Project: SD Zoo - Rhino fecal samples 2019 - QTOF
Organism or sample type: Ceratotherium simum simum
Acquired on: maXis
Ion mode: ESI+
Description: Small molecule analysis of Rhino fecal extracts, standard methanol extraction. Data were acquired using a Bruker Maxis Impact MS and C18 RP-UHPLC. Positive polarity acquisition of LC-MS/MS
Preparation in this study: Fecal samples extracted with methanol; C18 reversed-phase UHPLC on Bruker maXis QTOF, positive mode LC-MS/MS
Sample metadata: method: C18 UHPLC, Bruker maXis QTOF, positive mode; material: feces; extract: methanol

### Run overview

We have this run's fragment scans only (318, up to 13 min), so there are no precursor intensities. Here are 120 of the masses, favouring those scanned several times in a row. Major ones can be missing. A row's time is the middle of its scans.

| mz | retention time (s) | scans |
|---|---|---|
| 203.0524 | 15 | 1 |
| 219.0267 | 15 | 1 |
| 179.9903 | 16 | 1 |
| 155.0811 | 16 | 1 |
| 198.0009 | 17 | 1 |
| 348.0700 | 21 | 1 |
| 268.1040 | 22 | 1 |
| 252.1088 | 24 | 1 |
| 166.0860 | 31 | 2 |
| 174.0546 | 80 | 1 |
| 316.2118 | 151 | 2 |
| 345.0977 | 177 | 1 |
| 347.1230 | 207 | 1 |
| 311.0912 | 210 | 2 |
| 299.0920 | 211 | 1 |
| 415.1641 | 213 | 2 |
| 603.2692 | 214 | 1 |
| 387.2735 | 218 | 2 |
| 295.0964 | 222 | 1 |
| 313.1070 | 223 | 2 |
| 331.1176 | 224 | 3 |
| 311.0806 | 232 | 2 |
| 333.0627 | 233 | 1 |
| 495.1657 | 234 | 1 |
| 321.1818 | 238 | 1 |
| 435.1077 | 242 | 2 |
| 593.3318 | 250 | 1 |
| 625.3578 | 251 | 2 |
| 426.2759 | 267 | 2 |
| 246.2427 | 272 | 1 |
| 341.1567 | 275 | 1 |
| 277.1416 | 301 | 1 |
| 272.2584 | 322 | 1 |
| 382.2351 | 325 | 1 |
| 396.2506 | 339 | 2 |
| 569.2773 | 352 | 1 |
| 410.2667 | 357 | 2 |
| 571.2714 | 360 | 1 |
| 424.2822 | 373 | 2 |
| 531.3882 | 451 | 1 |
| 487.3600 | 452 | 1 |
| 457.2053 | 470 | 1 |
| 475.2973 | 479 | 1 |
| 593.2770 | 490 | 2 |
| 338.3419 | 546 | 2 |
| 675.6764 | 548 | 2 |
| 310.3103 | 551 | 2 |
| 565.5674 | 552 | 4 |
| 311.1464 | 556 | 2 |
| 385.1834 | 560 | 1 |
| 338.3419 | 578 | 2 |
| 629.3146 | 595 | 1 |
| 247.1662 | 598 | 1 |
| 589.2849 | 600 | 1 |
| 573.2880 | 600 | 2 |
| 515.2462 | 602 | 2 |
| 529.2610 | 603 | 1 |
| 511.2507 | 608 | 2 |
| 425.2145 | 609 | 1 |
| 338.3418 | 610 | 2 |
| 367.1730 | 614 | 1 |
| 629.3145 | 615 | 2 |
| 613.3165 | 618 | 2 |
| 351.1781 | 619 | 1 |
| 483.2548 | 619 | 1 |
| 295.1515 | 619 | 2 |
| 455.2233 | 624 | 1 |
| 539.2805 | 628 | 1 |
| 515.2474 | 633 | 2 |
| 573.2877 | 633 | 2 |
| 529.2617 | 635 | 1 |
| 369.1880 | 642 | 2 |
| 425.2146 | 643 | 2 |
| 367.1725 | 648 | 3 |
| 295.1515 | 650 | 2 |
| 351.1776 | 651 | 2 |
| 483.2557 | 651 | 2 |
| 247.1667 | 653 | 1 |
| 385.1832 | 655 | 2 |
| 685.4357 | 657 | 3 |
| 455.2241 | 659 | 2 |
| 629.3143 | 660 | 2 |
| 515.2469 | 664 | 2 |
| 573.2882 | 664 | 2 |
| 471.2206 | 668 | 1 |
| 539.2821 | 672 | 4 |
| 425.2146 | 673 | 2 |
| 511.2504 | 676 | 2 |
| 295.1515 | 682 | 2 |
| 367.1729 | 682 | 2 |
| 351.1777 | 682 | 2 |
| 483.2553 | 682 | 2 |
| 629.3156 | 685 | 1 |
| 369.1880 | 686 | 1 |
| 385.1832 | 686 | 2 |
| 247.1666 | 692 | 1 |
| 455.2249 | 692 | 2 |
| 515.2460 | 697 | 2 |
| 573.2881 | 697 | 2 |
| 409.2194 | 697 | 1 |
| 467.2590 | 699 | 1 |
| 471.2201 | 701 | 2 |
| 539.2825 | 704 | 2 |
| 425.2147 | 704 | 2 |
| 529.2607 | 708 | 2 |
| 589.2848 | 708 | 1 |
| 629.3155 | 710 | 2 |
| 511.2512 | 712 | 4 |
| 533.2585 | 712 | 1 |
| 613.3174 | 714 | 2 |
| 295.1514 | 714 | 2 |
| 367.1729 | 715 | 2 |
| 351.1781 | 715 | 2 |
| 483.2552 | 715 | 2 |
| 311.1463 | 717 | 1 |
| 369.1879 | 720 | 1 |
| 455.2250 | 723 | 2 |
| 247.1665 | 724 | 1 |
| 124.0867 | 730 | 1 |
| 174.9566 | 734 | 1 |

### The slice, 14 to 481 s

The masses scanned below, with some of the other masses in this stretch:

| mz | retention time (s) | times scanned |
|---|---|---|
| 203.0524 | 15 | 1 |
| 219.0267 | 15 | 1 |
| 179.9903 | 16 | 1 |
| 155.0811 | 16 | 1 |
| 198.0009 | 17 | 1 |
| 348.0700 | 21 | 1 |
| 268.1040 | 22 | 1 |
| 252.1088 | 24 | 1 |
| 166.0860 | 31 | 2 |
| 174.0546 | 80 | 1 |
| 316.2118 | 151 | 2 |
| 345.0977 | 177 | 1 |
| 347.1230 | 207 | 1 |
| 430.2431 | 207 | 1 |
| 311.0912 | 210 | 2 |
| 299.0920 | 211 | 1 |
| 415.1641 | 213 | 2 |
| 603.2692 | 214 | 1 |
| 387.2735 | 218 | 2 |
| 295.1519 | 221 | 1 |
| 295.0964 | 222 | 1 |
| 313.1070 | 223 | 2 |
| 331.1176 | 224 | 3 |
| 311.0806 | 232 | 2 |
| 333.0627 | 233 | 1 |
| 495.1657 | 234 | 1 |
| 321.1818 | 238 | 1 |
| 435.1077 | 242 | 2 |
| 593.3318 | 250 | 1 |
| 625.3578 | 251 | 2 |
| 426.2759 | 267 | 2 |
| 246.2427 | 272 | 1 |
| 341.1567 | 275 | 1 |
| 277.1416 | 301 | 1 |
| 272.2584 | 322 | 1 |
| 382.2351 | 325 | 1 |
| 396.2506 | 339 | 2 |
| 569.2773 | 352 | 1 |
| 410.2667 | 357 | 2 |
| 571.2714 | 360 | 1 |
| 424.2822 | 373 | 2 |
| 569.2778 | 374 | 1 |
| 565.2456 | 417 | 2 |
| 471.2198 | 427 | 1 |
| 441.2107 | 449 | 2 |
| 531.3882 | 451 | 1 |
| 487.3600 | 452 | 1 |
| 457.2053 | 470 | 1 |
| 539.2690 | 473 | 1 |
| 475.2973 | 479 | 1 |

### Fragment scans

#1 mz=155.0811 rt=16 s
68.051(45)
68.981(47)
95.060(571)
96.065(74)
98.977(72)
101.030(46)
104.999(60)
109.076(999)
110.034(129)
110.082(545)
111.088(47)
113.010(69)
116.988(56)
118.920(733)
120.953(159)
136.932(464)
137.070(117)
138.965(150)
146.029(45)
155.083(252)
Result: Ion formula C7H11N2O2+; adduct and structure open. This scan alone may not settle the call.

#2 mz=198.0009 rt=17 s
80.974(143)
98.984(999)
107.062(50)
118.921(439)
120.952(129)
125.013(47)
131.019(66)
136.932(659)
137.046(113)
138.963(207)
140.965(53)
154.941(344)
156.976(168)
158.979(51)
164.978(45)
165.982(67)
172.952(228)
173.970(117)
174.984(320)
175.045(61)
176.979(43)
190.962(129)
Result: Likely inorganic or metal-containing ion.

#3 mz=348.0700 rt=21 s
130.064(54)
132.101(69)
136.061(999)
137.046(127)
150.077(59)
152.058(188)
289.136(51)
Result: [M+H]+ of C10H14N5O7P, probably adenosine 5'-monophosphate, Nc1ncnc2c1ncn2C1OC(COP(=O)(O)O)C(O)C1O.
Possible structures for C10H14N5O7P [M+H]+ (probability): adenosine 5'-monophosphate, Nc1ncnc2c1ncn2C1OC(COP(=O)(O)O)C(O)C1O (0.78); 3'-AMP, Nc1ncnc2c1ncn2C1OC(CO)C(OP(=O)(O)O)C1O (0.03); not listed (0.19)

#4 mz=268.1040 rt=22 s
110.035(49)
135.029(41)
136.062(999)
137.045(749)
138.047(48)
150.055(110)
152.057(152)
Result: Tentatively Adenosine, Nc1ncnc2c1ncn2C1OC(CO)C(O)C1O (C10H13N5O4, [M+H]+).
Possible structures for C10H13N5O4 [M+H]+ (probability): Adenosine, Nc1ncnc2c1ncn2C1OC(CO)C(O)C1O (0.65); 2'-Deoxyguanosine, N=c1nc(O)c2ncn(C3CC(O)C(CO)O3)c2[nH]1 (0.03); not listed (0.32)
Annotated peaks: 110.035 C4H4N3O+; 135.029 C5H3N4O+; 136.062 C5H6N5+; 150.055 C8H8NO2+; 152.057 C5H6N5O+

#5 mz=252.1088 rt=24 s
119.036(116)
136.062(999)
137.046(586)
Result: Tentatively Deoxyadenosine, Nc1ncnc2c1ncn2C1CC(O)C(CO)O1 (C10H13N5O3, [M+H]+).
Possible structures for C10H13N5O3 [M+H]+ (probability): Deoxyadenosine, Nc1ncnc2c1ncn2C1CC(O)C(CO)O1 (0.59); 5'-deoxyadenosine, CC1OC(n2cnc3c(N)ncnc32)C(O)C1O (0.04); cordycepin, Nc1ncnc2c1ncn2C1OC(CO)CC1O (0.04); not listed (0.33)
Annotated peaks: 119.036 C5H3N4+; 136.062 C5H6N5+

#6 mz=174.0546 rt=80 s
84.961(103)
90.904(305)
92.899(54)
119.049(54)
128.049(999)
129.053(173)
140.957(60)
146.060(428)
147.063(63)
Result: Tentatively 2-quinolinecarboxylic acid, O=C(O)c1ccc2ccccc2n1 (C10H7NO2, [M+H]+).
Possible structures for C10H7NO2 [M+H]+ (probability): 2-quinolinecarboxylic acid, O=C(O)c1ccc2ccccc2n1 (0.63); not listed (0.37)
Annotated peaks: 119.049 C8H7O+ (loss of C2HNO); 128.049 C9H6N+ (loss of CH2O2); 146.060 C9H8NO+ (loss of CO)

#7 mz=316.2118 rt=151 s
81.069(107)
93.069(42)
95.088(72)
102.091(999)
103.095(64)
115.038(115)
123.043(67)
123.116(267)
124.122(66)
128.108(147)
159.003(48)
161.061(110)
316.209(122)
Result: C16H30NO5+; most likely C16H29NO5 as [M+H]+. No structure assigned. Likely class: Fatty Acyls.
Possible structures for C16H29NO5 [M+H]+ (probability): COC(=O)CCC(=O)OCCN1C(C)(C)CC(O)CC1(C)C (0.11); CC1(C)CC(OC(=O)CCCC(=O)O)CC(C)(C)N1CCO (in silico) (0.03); COC(=O)CCC(=O)OC1CC(C)(C)N(CCO)C(C)(C)C1 (in silico) (0.03); not listed (0.83)
Annotated peaks: 81.069 C6H9+; 93.069 C7H9+; 102.091 C5H12NO+; 115.038 C5H7O3+; 123.116 C9H15+; 161.061 C10H9O2+; 316.209 C16H30NO5+ (precursor)

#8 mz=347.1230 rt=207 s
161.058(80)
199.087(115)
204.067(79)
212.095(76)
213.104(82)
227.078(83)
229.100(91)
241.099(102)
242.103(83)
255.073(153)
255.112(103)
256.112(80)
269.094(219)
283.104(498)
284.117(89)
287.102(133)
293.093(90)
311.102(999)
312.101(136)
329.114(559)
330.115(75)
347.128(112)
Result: C17H19N2O6+; most likely C17H18N2O6 as [M+H]+. No structure assigned.
Possible structures for C17H18N2O6 [M+H]+ (probability): O=Cc1cc(CCC(=O)O)c(Cc2[nH]c(C=O)cc2CCC(=O)O)[nH]1 (0.20); not listed (0.80)
Annotated peaks: 199.087 C12H11N2O+; 213.104 C13H13N2O+; 241.099 C14H13N2O2+; 242.103 C11H16NO5+; 287.102 C15H15N2O4+ (loss of C2H4O2); 293.093 C17H13N2O3+ (loss of 3 H2O); 311.102 C17H15N2O4+ (loss of 2 H2O); 329.114 C17H17N2O5+ (loss of H2O); 347.128 C17H19N2O6+ (precursor)

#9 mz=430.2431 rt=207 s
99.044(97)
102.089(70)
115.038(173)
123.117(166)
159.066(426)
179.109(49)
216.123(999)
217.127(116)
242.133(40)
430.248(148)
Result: [M+H]+ of C21H35NO8, probably COC(=O)CCC(=O)OCCN1C(C)(C)CC(OC(=O)CCC(=O)OC)CC1(C)C.
Possible structures for C21H35NO8 [M+H]+ (probability): COC(=O)CCC(=O)OCCN1C(C)(C)CC(OC(=O)CCC(=O)OC)CC1(C)C (0.78); not listed (0.22)
Annotated peaks: 99.044 C5H7O2+; 115.038 C5H7O3+; 123.117 C9H15+; 159.066 C7H11O4+; 216.123 C10H18NO4+; 430.248 C21H36NO8+ (precursor)

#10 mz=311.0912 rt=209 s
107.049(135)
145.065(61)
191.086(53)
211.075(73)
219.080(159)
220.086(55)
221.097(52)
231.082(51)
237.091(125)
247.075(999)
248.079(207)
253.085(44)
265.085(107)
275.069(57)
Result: C18H15O5+; most likely C18H14O5 as [M+H]+. No structure assigned.
Annotated peaks: 107.049 C7H7O+; 145.065 C10H9O+; 191.086 C15H11+; 211.075 C14H11O2+; 219.080 C16H11O+ (loss of C2H4O4); 221.097 C16H13O+ (loss of C2H2O4); 231.082 C17H11O+ (loss of CH4O4); 237.091 C16H13O2+ (loss of C2H2O3); 247.075 C17H11O2+ (loss of CH2O2 + H2O); 253.085 C16H13O3+ (loss of C2H2O2); 265.085 C17H13O3+ (loss of CH2O2); 275.069 C18H11O3+ (loss of 2 H2O)

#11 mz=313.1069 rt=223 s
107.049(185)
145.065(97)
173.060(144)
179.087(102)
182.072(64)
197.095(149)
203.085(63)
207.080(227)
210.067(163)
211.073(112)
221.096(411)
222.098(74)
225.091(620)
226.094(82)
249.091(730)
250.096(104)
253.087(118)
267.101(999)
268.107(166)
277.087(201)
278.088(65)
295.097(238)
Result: C18H17O5+; most likely C18H16O5 as [M+H]+. No structure assigned.
Annotated peaks: 107.049 C7H7O+; 145.065 C10H9O+; 173.060 C11H9O2+; 179.087 C14H11+; 203.085 C16H11+; 207.080 C15H11O+; 221.096 C16H13O+ (loss of C2H4O4); 225.091 C15H13O2+ (loss of C3H4O3); 249.091 C17H13O2+ (loss of CH2O2 + H2O); 253.087 C16H13O3+ (loss of C2H4O2); 267.101 C17H15O3+ (loss of CH2O2); 277.087 C18H13O3+ (loss of 2 H2O); 295.097 C18H15O4+ (loss of H2O)

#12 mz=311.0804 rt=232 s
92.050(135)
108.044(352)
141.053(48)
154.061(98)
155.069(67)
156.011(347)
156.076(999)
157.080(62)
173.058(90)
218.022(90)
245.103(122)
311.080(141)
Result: [M+H]+ of C12H14N4O4S, probably Sulfadimethoxine, COc1cc(NS(=O)(=O)c2ccc(N)cc2)nc(OC)n1.
Possible structures for C12H14N4O4S [M+H]+ (probability): Sulfadimethoxine, COc1cc(NS(=O)(=O)c2ccc(N)cc2)nc(OC)n1 (0.79); sulphamoprine, COc1cc(OC)nc(NS(=O)(=O)c2ccc(N)cc2)n1 (0.09); Sulfadoxine, COc1ncnc(NS(=O)(=O)c2ccc(N)cc2)c1OC (0.05); not listed (0.07)
Annotated peaks: 92.050 C6H6N+; 108.044 C6H6NO+; 154.061 C6H8N3O2+; 156.011 C6H6NO2S+; 156.076 C6H10N3O2+; 218.022 C6H8N3O4S+ (loss of C6H7N); 245.103 C12H13N4O2+ (loss of H2O2S); 311.080 C12H15N4O4S+ (precursor)

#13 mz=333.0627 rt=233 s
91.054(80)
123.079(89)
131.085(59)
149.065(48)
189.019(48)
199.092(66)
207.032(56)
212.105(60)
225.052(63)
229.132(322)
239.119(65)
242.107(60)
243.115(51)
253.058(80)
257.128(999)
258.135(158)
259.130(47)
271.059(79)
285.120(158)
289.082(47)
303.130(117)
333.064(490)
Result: Appears at about the same time as scan 12, and together they fit one molecule, C12H14N4O4S, as [M+H]+ there and [M+Na]+ here. So this ion is probably C12H14N4NaO4S+.

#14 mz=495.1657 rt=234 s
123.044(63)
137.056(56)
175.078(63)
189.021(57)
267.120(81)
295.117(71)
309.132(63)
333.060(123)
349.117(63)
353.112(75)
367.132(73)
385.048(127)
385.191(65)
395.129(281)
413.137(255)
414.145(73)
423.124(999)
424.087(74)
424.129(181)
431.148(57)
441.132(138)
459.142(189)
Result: Tentative composition C27H27O9+. Another ion of the same compound would help confirm this.
Annotated peaks: 295.117 C15H19O6+; 309.132 C16H21O6+; 333.060 C16H13O8+; 367.132 C25H19O3+; 395.129 C26H19O4+; 413.137 C26H21O5+; 423.124 C27H19O5+; 431.148 C26H23O6+ (loss of CH2O2 + H2O); 441.132 C27H21O6+ (loss of 3 H2O); 459.142 C27H23O7+ (loss of 2 H2O)

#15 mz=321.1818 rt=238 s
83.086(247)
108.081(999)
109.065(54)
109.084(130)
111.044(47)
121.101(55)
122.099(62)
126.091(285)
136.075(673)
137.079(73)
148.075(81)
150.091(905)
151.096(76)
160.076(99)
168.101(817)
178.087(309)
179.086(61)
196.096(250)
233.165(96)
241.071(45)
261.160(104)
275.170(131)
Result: C17H25N2O4+; most likely C17H24N2O4 as [M+H]+. No structure assigned.
Annotated peaks: 83.086 C6H11+; 108.081 C7H10N+; 109.065 C7H9O+; 111.044 C6H7O2+; 121.101 C9H13+; 126.091 C7H12NO+; 136.075 C8H10NO+; 148.075 C9H10NO+; 150.091 C9H12NO+; 160.076 C10H10NO+; 168.101 C9H14NO2+; 178.087 C10H12NO2+; 179.086 C14H11+; 196.096 C10H14NO3+; 233.165 C14H21N2O+ (loss of C3H4O3); 261.160 C15H21N2O2+ (loss of C2H4O2)

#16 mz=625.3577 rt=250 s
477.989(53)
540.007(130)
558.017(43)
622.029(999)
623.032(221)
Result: Ion formula C34H49N4O7+; adduct and structure open. This scan alone may not settle the call. Much of the strong signal is not assigned to this ion.

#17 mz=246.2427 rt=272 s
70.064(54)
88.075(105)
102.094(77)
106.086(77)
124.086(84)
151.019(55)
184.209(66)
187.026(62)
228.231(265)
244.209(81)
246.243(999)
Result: Ion formula C14H32NO2+; adduct and structure open. This scan alone may not settle the call.
Annotated peaks: 70.064 C4H8N+; 88.075 C4H10NO+; 106.086 C4H12NO2+; 228.231 C14H30NO+ (loss of H2O); 246.243 C14H32NO2+ (precursor)

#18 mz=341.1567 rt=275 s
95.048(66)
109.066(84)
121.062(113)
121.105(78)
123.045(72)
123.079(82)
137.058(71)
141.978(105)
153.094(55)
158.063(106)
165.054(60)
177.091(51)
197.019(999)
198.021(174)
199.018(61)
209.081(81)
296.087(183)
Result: Low-mass fragments fit 109.066 C7H9O+.

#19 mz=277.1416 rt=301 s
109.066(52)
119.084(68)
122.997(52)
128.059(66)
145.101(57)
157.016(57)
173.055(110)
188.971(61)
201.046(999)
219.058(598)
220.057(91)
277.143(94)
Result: Low-mass fragments fit 145.101 C11H13+.

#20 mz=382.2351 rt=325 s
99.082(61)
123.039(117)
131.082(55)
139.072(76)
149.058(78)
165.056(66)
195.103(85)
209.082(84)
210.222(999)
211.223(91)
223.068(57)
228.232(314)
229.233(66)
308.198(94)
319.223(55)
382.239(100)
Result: Tentative composition C17H37NO6P+.
Annotated peaks: 210.222 C14H28N+; 228.232 C14H30NO+; 308.198 C14H31NO4P+ (loss of C3H6O2); 382.239 C17H37NO6P+ (precursor)

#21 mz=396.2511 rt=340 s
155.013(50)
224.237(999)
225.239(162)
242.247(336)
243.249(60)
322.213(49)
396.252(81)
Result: C18H39NO6P+; most likely C18H38NO6P as [M+H]+. No structure assigned.
Annotated peaks: 224.237 C15H30N+; 242.247 C15H32NO+; 322.213 C15H33NO4P+ (loss of C3H6O2); 396.252 C18H39NO6P+ (precursor)

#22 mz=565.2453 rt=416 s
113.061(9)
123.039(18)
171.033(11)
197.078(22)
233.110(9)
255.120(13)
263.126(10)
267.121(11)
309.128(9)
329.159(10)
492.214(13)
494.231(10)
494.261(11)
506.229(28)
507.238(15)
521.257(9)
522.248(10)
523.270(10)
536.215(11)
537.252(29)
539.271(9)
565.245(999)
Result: C33H33N4O5+; most likely C33H32N4O5 as [M+H]+. No structure assigned. This scan alone may not settle the call.
Possible structures for C33H32N4O5 [M+H]+ (probability): C=CC1=C(C)c2nc1cc1[nH]c(cc3nc(cc4[nH]c([o+]2)c(C=C)c4C)C(C)=C3CCC(=O)O)c(CCC(=O)[O-])c1C (0.16); C=Cc1c(C)c2cc3nc(c4c5nc(cc6[nH]c(cc1[nH]2)c(C)c6CC)C(C)=C5C(=O)OC(=O)C4)C(CCC(=O)O)C3 (0.03); not listed (0.81)
Annotated peaks: 309.128 C23H17O+; 329.159 C17H21N4O3+; 492.214 C32H30NO4+ (loss of CH3N3O); 494.231 C32H32NO4+ (loss of CHN3O); 507.238 C31H31N4O3+ (loss of C2H2O2); 521.257 C32H33N4O3+ (loss of CO2); 536.215 C32H30N3O5+ (loss of CH3N); 537.252 C32H33N4O4+ (loss of CO); 565.245 C33H33N4O5+ (precursor)

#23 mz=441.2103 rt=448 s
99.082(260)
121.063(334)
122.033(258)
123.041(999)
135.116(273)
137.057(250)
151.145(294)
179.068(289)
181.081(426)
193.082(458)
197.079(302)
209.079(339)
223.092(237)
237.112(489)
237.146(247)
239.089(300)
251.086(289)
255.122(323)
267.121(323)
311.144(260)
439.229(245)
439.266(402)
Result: C20H34NaO9+; most likely C20H34O9 as [M+Na]+. No structure assigned. This scan alone may not settle the call.
Annotated peaks: 135.116 C10H15+; 237.146 C12H22NaO3+; 239.089 C10H16NaO5+; 311.144 C14H24NaO6+

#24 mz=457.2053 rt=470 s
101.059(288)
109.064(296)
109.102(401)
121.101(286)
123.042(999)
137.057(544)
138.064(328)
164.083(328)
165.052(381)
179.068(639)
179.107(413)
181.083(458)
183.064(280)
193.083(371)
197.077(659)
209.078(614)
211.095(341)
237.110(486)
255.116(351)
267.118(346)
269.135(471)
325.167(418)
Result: C20H34NaO10+; most likely C20H34O10 as [M+Na]+. No structure assigned. This scan alone may not settle the call.
Annotated peaks: 101.059 C5H9O2+; 109.064 C7H9O+; 109.102 C8H13+; 121.101 C9H13+; 179.107 C11H15O2+; 269.135 C12H22NaO5+

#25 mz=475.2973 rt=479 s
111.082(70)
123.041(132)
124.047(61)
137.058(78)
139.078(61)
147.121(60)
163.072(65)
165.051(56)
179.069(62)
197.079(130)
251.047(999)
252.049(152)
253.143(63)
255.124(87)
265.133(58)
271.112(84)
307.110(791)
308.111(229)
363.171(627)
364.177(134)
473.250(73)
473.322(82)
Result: C28H44O4P+; most likely C28H43O4P as [M+H]+. No structure assigned.
Annotated peaks: 251.047 C12H12O4P+; 307.110 C16H20O4P+; 363.171 C20H28O4P+

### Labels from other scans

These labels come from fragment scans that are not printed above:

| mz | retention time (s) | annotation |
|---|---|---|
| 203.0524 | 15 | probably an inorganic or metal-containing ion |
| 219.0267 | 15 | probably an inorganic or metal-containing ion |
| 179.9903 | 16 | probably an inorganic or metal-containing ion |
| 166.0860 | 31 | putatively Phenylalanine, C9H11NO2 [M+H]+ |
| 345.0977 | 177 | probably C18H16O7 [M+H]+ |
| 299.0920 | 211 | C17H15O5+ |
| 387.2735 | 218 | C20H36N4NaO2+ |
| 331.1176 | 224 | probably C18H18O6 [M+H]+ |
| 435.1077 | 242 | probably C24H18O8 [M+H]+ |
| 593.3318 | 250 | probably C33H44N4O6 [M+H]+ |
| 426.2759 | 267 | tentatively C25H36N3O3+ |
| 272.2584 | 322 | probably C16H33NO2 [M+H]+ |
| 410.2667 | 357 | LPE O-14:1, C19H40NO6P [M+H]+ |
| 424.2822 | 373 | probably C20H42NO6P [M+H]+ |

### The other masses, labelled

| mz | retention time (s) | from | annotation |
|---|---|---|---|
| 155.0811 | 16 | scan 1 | probably C7H11N2O2+ |
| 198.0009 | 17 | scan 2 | probably an inorganic or metal-containing ion |
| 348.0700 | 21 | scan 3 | likely adenosine 5'-monophosphate, C10H14N5O7P [M+H]+ |
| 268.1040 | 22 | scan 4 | tentatively Adenosine, C10H13N5O4 [M+H]+ |
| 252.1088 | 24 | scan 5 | tentatively Deoxyadenosine, C10H13N5O3 [M+H]+ |
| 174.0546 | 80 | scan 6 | tentatively 2-quinolinecarboxylic acid, C10H7NO2 [M+H]+ |
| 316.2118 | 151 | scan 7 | probably C16H29NO5 [M+H]+ |
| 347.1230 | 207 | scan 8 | probably C17H18N2O6 [M+H]+ |
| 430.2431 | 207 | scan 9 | likely COC(=O)CCC(=O)OCCN1C(C)(C)CC(OC(=O)CCC(=O)OC)CC1(C)C, C21H35NO8 [M+H]+, usually a lab contaminant |
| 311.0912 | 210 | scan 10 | probably C18H14O5 [M+H]+ |
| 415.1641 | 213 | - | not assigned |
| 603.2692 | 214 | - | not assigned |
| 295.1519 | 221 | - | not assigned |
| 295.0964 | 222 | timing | probably [M+H-2H2O]+ of the molecule that gives 331.1176 (C18H18O6) |
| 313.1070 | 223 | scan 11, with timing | probably [M+H-H2O]+ of the molecule that gives 331.1176 (C18H18O6) |
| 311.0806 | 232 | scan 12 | likely Sulfadimethoxine, C12H14N4O4S [M+H]+, often an added standard |
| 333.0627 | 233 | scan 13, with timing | probably [M+Na]+ of the molecule that gives 311.0806 (likely Sulfadimethoxine), often an added standard |
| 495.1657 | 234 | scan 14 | tentatively C27H27O9+ |
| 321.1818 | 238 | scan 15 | probably C17H24N2O4 [M+H]+ |
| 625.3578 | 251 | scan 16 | probably C34H49N4O7+ (the spectrum may be mixed) |
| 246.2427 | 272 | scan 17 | probably C14H32NO2+ |
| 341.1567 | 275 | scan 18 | not assigned |
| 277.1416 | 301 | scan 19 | not assigned |
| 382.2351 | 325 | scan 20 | tentatively C17H37NO6P+ |
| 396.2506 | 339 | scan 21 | probably C18H38NO6P [M+H]+ |
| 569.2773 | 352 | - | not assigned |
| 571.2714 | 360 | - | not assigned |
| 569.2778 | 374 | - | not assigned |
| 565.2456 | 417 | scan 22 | probably C33H32N4O5 [M+H]+ |
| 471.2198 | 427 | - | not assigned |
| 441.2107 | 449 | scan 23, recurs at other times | probably C20H34O9 [M+Na]+ (perhaps background, or a peak's tail) |
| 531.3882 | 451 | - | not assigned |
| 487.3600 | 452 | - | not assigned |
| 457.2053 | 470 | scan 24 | probably C20H34O10 [M+Na]+ |
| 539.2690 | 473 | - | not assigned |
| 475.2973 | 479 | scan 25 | probably C28H43O4P [M+H]+ |

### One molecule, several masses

- At 224 s, 3 masses probably come from one molecule, C18H18O6: 331.1176 [M+H]+, 313.1070 [M+H-H2O]+ and 295.0964 [M+H-2H2O]+.
- At 232 s, 2 masses probably come from one molecule, likely Sulfadimethoxine (C12H14N4O4S), often an added standard: 311.0806 [M+H]+ and 333.0627 [M+Na]+.